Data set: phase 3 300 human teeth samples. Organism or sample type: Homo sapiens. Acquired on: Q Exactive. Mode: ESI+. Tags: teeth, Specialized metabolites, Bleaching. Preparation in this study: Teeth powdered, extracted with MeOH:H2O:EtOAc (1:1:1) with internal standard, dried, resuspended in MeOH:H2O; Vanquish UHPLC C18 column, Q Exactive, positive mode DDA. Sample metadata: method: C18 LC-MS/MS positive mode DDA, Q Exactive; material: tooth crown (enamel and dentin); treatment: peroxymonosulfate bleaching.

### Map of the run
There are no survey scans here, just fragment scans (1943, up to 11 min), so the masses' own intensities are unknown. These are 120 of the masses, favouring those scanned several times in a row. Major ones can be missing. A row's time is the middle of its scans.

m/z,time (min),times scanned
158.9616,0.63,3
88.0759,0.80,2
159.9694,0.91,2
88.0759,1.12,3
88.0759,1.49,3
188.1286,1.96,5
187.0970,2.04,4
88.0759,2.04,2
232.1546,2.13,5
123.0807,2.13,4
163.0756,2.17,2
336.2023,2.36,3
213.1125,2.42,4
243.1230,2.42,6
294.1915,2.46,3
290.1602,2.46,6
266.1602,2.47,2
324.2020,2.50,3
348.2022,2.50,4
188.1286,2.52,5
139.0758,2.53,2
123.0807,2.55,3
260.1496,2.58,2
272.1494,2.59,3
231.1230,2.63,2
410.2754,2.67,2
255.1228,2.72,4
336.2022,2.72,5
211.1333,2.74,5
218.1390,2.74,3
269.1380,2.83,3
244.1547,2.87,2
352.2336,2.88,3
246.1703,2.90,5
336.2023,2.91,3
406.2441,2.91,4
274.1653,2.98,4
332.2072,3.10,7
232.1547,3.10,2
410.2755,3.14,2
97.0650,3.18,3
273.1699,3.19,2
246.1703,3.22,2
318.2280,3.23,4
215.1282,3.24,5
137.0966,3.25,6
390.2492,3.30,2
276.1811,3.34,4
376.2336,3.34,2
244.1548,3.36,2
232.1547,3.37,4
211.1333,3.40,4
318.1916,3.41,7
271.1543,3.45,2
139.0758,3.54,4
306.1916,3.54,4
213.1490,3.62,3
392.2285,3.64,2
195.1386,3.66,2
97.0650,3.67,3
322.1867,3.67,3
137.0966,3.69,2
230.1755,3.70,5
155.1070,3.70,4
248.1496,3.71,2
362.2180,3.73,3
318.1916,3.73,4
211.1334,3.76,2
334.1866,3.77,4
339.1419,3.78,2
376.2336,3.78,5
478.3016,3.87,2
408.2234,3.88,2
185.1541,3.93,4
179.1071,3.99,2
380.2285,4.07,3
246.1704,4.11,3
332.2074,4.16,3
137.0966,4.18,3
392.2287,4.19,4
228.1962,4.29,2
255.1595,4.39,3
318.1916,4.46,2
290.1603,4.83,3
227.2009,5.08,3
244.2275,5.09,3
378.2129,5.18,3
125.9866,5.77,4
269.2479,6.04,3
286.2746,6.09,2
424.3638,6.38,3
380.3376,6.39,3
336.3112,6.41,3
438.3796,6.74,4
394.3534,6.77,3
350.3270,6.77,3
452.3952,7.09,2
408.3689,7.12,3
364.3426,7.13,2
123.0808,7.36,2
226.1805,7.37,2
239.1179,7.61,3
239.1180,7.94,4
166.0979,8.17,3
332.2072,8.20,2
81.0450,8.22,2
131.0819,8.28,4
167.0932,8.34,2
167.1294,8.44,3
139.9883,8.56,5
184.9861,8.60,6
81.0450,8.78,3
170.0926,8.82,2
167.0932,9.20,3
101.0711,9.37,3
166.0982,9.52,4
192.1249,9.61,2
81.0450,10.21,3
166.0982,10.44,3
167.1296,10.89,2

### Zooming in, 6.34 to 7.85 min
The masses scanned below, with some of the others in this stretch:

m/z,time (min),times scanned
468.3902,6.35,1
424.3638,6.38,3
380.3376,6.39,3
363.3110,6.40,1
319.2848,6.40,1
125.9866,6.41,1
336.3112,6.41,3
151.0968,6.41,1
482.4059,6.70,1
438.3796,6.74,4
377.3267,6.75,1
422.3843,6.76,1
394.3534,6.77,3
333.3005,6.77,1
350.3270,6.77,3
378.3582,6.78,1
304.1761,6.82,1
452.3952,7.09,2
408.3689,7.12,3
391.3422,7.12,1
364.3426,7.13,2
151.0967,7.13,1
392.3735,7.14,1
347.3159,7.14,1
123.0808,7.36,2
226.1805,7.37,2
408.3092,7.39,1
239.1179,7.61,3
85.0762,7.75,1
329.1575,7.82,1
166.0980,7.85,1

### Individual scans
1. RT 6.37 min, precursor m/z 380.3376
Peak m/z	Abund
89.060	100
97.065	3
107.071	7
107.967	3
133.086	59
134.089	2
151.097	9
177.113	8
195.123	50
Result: Tentatively 3,6,9,12-Tetraoxatetracosan-1-ol, CCCCCCCCCCCCOCCOCCOCCOCCO or a related isomer (C20H42O5, [M+NH4]+). Estimated probability 0.69. Class: Organooxygen compounds.
Peak assignments:
  107.071 C4H11O3+
  151.097 C6H15O4+
  195.123 C8H19O5+

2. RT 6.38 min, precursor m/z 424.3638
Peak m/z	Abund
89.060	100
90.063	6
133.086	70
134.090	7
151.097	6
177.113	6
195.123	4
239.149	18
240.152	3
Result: [M+NH4]+ of C22H46O6; probably Laureth-5, CCCCCCCCCCCCOCCOCCOCCOCCOCCO or a near isomer. Estimated probability 0.78. Class: Organooxygen compounds.
Structure candidates for C22H46O6 [M+NH4]+, most likely first:
  Laureth-5, CCCCCCCCCCCCOCCOCCOCCOCCOCCO, p=0.49
  CCCCCCCCCCC(C)OCCOCCOCCOCCOCCO, p=0.17
  CCCCCCCCCC(CC)OCCOCCOCCOCCOCCO, p=0.09
  CCCCCCCC(CCCC)OCCOCCOCCOCCOCCO, p=0.04
  not listed, p=0.21
Peak assignments:
  151.097 C6H15O4+
  239.149 C10H23O6+

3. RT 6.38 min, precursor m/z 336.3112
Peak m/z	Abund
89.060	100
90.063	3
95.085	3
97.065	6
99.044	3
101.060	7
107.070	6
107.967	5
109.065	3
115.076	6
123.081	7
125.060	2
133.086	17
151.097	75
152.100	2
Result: [M+NH4]+ of C18H38O4; probably Triethylene Glycol Monododecyl Ether, CCCCCCCCCCCCOCCOCCOCCO or a near isomer. Estimated probability 0.76.
Peak assignments:
  97.065 C6H9O+
  101.060 C5H9O2+
  107.070 C4H11O3+
  115.076 C6H11O2+
  151.097 C6H15O4+

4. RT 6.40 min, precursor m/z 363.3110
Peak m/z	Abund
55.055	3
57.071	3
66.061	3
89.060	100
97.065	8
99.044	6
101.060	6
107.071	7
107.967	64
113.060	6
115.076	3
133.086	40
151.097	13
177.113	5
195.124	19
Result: Elutes with scan 1, and together they fit one molecule, C20H42O5, as [M+NH4]+ there and [M+H]+ here. Tentatively 3,6,9,12-Tetraoxatetracosan-1-ol, CCCCCCCCCCCCOCCOCCOCCOCCO or a related isomer (C20H42O5, [M+H]+). Estimated probability 0.60.
Peak assignments:
  97.065 C6H9O+
  99.044 C5H7O2+
  101.060 C5H9O2+
  107.071 C4H11O3+
  113.060 C6H9O2+
  151.097 C6H15O4+
  195.124 C8H19O5+

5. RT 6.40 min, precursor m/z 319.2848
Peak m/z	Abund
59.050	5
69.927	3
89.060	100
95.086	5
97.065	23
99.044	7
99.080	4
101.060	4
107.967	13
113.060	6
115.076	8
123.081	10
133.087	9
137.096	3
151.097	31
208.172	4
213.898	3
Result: Elutes with scan 3, and the two masses fit one molecule, C18H38O4, as [M+NH4]+ there and [M+H]+ here. Tentatively Triethylene Glycol Monododecyl Ether, CCCCCCCCCCCCOCCOCCOCCO or a related isomer (C18H38O4, [M+H]+). Estimated probability 0.51. Class: Organooxygen compounds.
Peak assignments:
  59.050 C3H7O+
  95.086 C7H11+
  97.065 C6H9O+
  99.044 C5H7O2+
  113.060 C6H9O2+
  115.076 C6H11O2+
  151.097 C6H15O4+

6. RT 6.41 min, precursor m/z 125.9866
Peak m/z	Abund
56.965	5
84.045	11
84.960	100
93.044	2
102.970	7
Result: Likely calcium adduct ion: CaC3H4NO2+. Estimated probability 0.65.

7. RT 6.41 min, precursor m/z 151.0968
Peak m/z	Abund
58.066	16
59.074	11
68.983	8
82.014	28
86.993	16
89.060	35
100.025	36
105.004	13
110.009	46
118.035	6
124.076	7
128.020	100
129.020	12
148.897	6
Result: Ion formula C6H15O4+; adduct and structure open. May be an in-source fragment. Some main peaks are unassigned, so the spectrum may be mixed.

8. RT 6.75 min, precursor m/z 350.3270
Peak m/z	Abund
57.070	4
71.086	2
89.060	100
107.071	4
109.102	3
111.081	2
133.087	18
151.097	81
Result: Tentatively 2-[2-(2-tridecoxyethoxy)ethoxy]ethanol, CCCCCCCCCCCCCOCCOCCOCCO or a related isomer (C19H40O4, [M+NH4]+). Estimated probability 0.56.
Peak assignments:
  151.097 C6H15O4+

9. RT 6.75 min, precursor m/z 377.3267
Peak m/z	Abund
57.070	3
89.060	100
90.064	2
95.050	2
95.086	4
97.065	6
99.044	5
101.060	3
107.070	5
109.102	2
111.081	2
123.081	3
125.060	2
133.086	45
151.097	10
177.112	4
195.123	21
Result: Tentatively 2-[2-[2-(2-tridecoxyethoxy)ethoxy]ethoxy]ethanol, CCCCCCCCCCCCCOCCOCCOCCOCCO or a related isomer (C21H44O5, [M+H]+). Estimated probability 0.59. Class: Organooxygen compounds.
Peak assignments:
  97.065 C6H9O+
  99.044 C5H7O2+
  107.070 C4H11O3+
  151.097 C6H15O4+
  195.123 C8H19O5+

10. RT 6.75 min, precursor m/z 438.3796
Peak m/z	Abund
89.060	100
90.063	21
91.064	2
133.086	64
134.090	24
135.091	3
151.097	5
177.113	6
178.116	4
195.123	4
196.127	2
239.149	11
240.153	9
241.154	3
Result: Ion C23H52NO6+, likely [M+NH4]+ of C23H48O6; structure open. Estimated probability 0.88.
Structure candidates for C23H48O6 [M+NH4]+, most likely first:
  2-[2-[2-[2-(2-tridecoxyethoxy)ethoxy]ethoxy]ethoxy]ethanol, CCCCCCCCCCCCCOCCOCCOCCOCCOCCO, p=0.13
  CCCCCCCCCCCC(C)OCCOCCOCCOCCOCCO (in silico), p=0.08
  CCCCCCCC(CCCCC)OCCOCCOCCOCCOCCO, p=0.03
  not listed, p=0.76
Peak assignments:
  151.097 C6H15O4+
  239.149 C10H23O6+

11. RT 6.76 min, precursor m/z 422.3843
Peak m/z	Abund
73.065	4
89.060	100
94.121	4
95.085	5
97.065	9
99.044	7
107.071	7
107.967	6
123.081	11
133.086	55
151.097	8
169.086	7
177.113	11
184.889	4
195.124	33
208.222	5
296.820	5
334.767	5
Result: Ion C23H52NO5+, likely [M+NH4]+ of C23H48O5; structure open. Estimated probability 0.88.
Structure candidates for C23H48O5 [M+NH4]+, most likely first:
  2-[2-[2-(2-pentadecoxyethoxy)ethoxy]ethoxy]ethanol, CCCCCCCCCCCCCCCOCCOCCOCCOCCO, p=0.48
  not listed, p=0.52
Peak assignments:
  73.065 C4H9O+
  95.085 C7H11+
  97.065 C6H9O+
  99.044 C5H7O2+
  107.071 C4H11O3+
  151.097 C6H15O4+
  195.124 C8H19O5+

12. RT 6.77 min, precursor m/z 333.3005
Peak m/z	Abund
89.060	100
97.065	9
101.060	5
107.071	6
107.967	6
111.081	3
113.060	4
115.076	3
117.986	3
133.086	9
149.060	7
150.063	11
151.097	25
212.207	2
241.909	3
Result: Comes out with scan 8, and the two masses fit one molecule, C19H40O4, as [M+NH4]+ there and [M+H]+ here. Tentatively 2-[2-(2-tridecoxyethoxy)ethoxy]ethanol, CCCCCCCCCCCCCOCCOCCOCCO or a related isomer (C19H40O4, [M+H]+). Estimated probability 0.67.
Peak assignments:
  97.065 C6H9O+
  101.060 C5H9O2+
  107.071 C4H11O3+
  113.060 C6H9O2+
  151.097 C6H15O4+

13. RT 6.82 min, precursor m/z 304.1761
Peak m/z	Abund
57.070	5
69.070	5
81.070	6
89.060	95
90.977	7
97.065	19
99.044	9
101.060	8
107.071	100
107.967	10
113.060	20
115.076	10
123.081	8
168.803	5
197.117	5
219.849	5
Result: Best ion formula, uncertain: C14H26NO6+. This spectrum alone may not be enough to confirm it. Estimated probability 0.61.
Peak assignments:
  57.070 C4H9+
  69.070 C5H9+
  81.070 C6H9+
  89.060 C4H9O2+
  97.065 C6H9O+
  99.044 C5H7O2+
  101.060 C5H9O2+
  107.071 C4H11O3+
  113.060 C6H9O2+
  115.076 C6H11O2+
  197.117 C11H17O3+

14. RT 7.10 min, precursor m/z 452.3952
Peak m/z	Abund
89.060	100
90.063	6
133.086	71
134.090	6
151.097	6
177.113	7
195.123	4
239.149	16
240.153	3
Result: [M+NH4]+ of C24H50O6; probably CCCCCCCCCCCCCCOCCOCCOCCOCCOCCO or a near isomer. Estimated probability 0.74.
Peak assignments:
  151.097 C6H15O4+
  239.149 C10H23O6+

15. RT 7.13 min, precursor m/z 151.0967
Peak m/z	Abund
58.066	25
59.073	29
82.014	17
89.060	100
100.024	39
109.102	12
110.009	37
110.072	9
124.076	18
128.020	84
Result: Likely Triethylene glycol, OCCOCCOCCO (C6H14O4, [M+H]+). Some main peaks are unassigned, so the spectrum may be mixed.

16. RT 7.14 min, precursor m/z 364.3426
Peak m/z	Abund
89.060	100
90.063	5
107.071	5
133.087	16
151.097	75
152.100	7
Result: Tentatively 2-[2-(2-tetradecoxyethoxy)ethoxy]ethanol, CCCCCCCCCCCCCCOCCOCCOCCO or a related isomer (C20H42O4, [M+NH4]+). Estimated probability 0.59.
Peak assignments:
  107.071 C4H11O3+
  151.097 C6H15O4+

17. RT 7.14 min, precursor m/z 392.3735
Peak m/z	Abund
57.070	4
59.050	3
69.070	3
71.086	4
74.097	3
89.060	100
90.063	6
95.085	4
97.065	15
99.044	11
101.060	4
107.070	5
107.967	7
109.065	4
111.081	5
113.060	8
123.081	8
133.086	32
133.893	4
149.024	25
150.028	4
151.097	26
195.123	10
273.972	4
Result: Tentatively 2-[2-(2-hexadecoxyethoxy)ethoxy]ethanol, CCCCCCCCCCCCCCCCOCCOCCOCCO or a related isomer (C22H46O4, [M+NH4]+). A better scan would help confirm this. Estimated probability 0.59.
Peak assignments:
  57.070 C4H9+
  71.086 C5H11+
  95.085 C7H11+
  97.065 C6H9O+
  99.044 C5H7O2+
  101.060 C5H9O2+
  107.070 C4H11O3+
  109.065 C7H9O+
  111.081 C7H11O+
  113.060 C6H9O2+
  151.097 C6H15O4+

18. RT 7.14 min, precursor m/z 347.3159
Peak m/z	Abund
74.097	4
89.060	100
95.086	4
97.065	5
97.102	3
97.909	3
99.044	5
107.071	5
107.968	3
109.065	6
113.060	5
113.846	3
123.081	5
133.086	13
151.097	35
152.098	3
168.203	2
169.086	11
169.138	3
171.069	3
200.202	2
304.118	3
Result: Elutes with scan 16, and together they fit one molecule, C20H42O4, as [M+NH4]+ there and [M+H]+ here. Tentatively 2-[2-(2-tetradecoxyethoxy)ethoxy]ethanol, CCCCCCCCCCCCCCOCCOCCOCCO or a related isomer (C20H42O4, [M+H]+). Estimated probability 0.55. Class: Organooxygen compounds.
Peak assignments:
  95.086 C7H11+
  97.065 C6H9O+
  99.044 C5H7O2+
  107.071 C4H11O3+
  109.065 C7H9O+
  113.060 C6H9O2+
  151.097 C6H15O4+

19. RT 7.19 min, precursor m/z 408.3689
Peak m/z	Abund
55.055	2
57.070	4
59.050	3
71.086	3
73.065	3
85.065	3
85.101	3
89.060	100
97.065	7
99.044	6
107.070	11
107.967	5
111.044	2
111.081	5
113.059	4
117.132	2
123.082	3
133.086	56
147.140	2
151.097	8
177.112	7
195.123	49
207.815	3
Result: Tentatively 2-[2-[2-(2-tetradecoxyethoxy)ethoxy]ethoxy]ethanol, CCCCCCCCCCCCCCOCCOCCOCCOCCO or a related isomer (C22H46O5, [M+NH4]+). Estimated probability 0.63.
Peak assignments:
  57.070 C4H9+
  97.065 C6H9O+
  99.044 C5H7O2+
  107.070 C4H11O3+
  111.081 C7H11O+
  113.059 C6H9O2+
  151.097 C6H15O4+
  195.123 C8H19O5+

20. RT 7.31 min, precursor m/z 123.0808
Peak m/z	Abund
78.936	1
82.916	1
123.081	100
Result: Best ion formula, uncertain: C8H11O+. A better scan would help confirm this.

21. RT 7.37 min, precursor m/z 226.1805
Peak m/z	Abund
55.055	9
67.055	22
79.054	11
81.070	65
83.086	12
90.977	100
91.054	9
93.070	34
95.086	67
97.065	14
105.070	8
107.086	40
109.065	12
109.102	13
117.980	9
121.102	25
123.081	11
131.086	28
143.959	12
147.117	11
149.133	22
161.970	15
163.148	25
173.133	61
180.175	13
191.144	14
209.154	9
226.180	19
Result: Ion formula C13H24NO2+; adduct and structure open. Estimated probability 1.00.
Peak assignments:
  55.055 C4H7+
  67.055 C5H7+
  79.054 C6H7+
  81.070 C6H9+
  83.086 C6H11+
  91.054 C7H7+
  93.070 C7H9+
  95.086 C7H11+
  97.065 C6H9O+
  105.070 C8H9+
  107.086 C8H11+
  109.065 C7H9O+
  109.102 C8H13+
  121.102 C9H13+
  131.086 C10H11+
  147.117 C11H15+
  149.133 C11H17+ loss of C2H7NO2
  163.148 C12H19+ loss of CH5NO2
  173.133 C13H17+ loss of 2 H2O + NH3
  180.175 C12H22N+ loss of CH2O2
  191.144 C13H19O+ loss of H2O + NH3
  209.154 C13H21O2+ loss of NH3
  226.180 C13H24NO2+ precursor

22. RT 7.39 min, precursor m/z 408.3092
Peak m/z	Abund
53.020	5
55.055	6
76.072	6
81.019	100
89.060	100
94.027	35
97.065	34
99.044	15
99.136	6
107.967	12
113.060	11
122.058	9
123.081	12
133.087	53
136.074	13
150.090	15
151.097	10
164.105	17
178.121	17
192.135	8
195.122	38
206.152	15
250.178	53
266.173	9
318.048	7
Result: Best ion formula, uncertain: C22H43NNaO4+. Estimated probability 0.67.
Peak assignments:
  55.055 C4H7+
  94.027 C3H5NNaO+
  97.065 C6H9O+
  99.044 C5H7O2+
  113.060 C6H9O2+
  122.058 C5H9NNaO+
  136.074 C6H11NNaO+
  150.090 C7H13NNaO+
  151.097 C6H15O4+
  164.105 C8H15NNaO+
  178.121 C9H17NNaO+
  206.152 C11H21NNaO+
  250.178 C13H25NNaO2+
  266.173 C13H25NNaO3+

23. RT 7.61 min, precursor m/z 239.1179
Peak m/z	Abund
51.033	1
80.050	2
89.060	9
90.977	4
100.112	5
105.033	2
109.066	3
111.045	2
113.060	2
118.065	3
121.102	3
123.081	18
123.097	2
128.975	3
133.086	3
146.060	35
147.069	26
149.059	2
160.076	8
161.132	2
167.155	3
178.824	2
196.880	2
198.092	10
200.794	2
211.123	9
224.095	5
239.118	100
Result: Best ion formula, uncertain: C15H15N2O+. This spectrum alone may not be enough to confirm it. Estimated probability 0.84.
Peak assignments:
  80.050 C5H6N+
  105.033 C7H5O+
  109.066 C7H9O+
  118.065 C8H8N+
  146.060 C9H8NO+ loss of C6H7N
  147.069 C9H9NO+•
  160.076 C10H10NO+ loss of C5H5N
  198.092 C13H12NO+ loss of C2H3N
  211.123 C14H15N2+ loss of CO
  224.095 C14H12N2O+•
  239.118 C15H15N2O+ precursor

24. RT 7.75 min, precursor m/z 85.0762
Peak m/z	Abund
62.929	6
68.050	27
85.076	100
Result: Ion C4H9N2+, likely [M+H]+ of C4H8N2; structure open. A better scan would help confirm this. Estimated probability 0.86.
Peak assignments:
  68.050 C4H6N+ loss of NH3
  85.076 C4H9N2+ precursor

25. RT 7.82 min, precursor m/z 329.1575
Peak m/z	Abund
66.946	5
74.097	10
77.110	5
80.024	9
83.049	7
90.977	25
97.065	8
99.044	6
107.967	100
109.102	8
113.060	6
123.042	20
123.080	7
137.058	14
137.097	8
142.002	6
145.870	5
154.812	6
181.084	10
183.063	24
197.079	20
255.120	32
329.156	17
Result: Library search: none. No formula scored well. Low-mass fragments fit 137.097 C9H13O+, 113.060 C6H9O2+, 109.102 C8H13+, 99.044 C5H7O2+, 97.065 C6H9O+, 74.097 C4H12N+.

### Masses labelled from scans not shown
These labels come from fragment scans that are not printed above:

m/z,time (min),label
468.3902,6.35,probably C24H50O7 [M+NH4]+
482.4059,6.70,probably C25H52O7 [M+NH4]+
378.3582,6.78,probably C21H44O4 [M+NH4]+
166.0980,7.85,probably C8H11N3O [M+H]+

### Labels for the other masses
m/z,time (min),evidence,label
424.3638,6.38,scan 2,"likely Laureth-5 or an isomer, C22H46O6 [M+NH4]+, usually a lab contaminant"
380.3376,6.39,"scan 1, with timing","probably [M+NH4]+ of the molecule that gives 363.3110 (tentatively 3,6,9,12-Tetraoxatetracosan-1-ol or an isomer), usually a lab contaminant"
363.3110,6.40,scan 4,"tentatively 3,6,9,12-Tetraoxatetracosan-1-ol or an isomer, C20H42O5 [M+H]+, usually a lab contaminant"
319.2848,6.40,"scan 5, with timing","probably [M+H]+ of the molecule that gives 336.3112 (likely Triethylene Glycol Monododecyl Ether or an isomer), usually a lab contaminant"
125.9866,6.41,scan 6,probably a calcium adduct ion
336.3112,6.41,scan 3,"likely Triethylene Glycol Monododecyl Ether or an isomer, C18H38O4 [M+NH4]+, usually a lab contaminant"
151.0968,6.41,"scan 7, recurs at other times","probably C6H15O4+ (the spectrum may be mixed) (perhaps background, or a peak's tail)"
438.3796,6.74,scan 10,probably C23H48O6 [M+NH4]+
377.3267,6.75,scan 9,"tentatively 2-[2-[2-(2-tridecoxyethoxy)ethoxy]ethoxy]ethanol or an isomer, C21H44O5 [M+H]+, usually a lab contaminant"
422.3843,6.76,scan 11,probably C23H48O5 [M+NH4]+
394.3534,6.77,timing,"probably [M+NH4]+ of the molecule that gives 377.3267 (C21H44O5), usually a lab contaminant"
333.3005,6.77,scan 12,"tentatively 2-[2-(2-tridecoxyethoxy)ethoxy]ethanol or an isomer, C19H40O4 [M+H]+, usually a lab contaminant"
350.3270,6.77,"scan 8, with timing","probably [M+NH4]+ of the molecule that gives 333.3005 (tentatively 2-[2-(2-tridecoxyethoxy)ethoxy]ethanol or an isomer), usually a lab contaminant"
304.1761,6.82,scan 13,tentatively C14H26NO6+
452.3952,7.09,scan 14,"likely CCCCCCCCCCCCCCOCCOCCOCCOCCOCCO or an isomer, C24H50O6 [M+NH4]+, usually a lab contaminant"
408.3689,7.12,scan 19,"tentatively 2-[2-[2-(2-tetradecoxyethoxy)ethoxy]ethoxy]ethanol or an isomer, C22H46O5 [M+NH4]+, usually a lab contaminant"
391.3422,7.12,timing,"probably [M+H]+ of the molecule that gives 408.3689 (C22H46O5), usually a lab contaminant"
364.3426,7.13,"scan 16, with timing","probably [M+NH4]+ of the molecule that gives 347.3159 (tentatively 2-[2-(2-tetradecoxyethoxy)ethoxy]ethanol or an isomer), usually a lab contaminant"
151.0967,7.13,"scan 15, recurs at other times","likely Triethylene glycol, C6H14O4 [M+H]+ (the spectrum may be mixed), usually a lab contaminant (perhaps background, or a peak's tail)"
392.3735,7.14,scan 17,"tentatively 2-[2-(2-hexadecoxyethoxy)ethoxy]ethanol or an isomer, C22H46O4 [M+NH4]+, usually a lab contaminant"
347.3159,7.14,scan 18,"tentatively 2-[2-(2-tetradecoxyethoxy)ethoxy]ethanol or an isomer, C20H42O4 [M+H]+, usually a lab contaminant"
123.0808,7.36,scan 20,tentatively C8H11O+
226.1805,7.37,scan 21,C13H24NO2+
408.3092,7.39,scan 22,tentatively C22H43NNaO4+
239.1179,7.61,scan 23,tentatively C15H15N2O+
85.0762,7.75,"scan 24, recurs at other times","probably C4H8N2 [M+H]+ (perhaps background, or a peak's tail)"
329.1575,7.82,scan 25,unknown

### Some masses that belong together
- At 6.40 min, 2 masses probably come from one molecule, tentatively 3,6,9,12-Tetraoxatetracosan-1-ol or an isomer (C20H42O5), usually a lab contaminant: 363.3110 [M+H]+ and 380.3376 [M+NH4]+.
- At 6.41 min, 2 masses probably come from one molecule, likely Triethylene Glycol Monododecyl Ether or an isomer (C18H38O4), usually a lab contaminant: 336.3112 [M+NH4]+ and 319.2848 [M+H]+.
- At 6.75 min, 2 masses probably come from one molecule, tentatively 2-[2-[2-(2-tridecoxyethoxy)ethoxy]ethoxy]ethanol or an isomer (C21H44O5), usually a lab contaminant: 377.3267 [M+H]+ and 394.3534 [M+NH4]+.
- At 6.77 min, 2 masses probably come from one molecule, tentatively 2-[2-(2-tridecoxyethoxy)ethoxy]ethanol or an isomer (C19H40O4), usually a lab contaminant: 333.3005 [M+H]+ and 350.3270 [M+NH4]+.
- At 7.12 min, 2 masses probably come from one molecule, tentatively 2-[2-[2-(2-tetradecoxyethoxy)ethoxy]ethoxy]ethanol or an isomer (C22H46O5), usually a lab contaminant: 408.3689 [M+NH4]+ and 391.3422 [M+H]+.
- At 7.14 min, 2 masses probably come from one molecule, tentatively 2-[2-(2-tetradecoxyethoxy)ethoxy]ethanol or an isomer (C20H42O4), usually a lab contaminant: 347.3159 [M+H]+ and 364.3426 [M+NH4]+.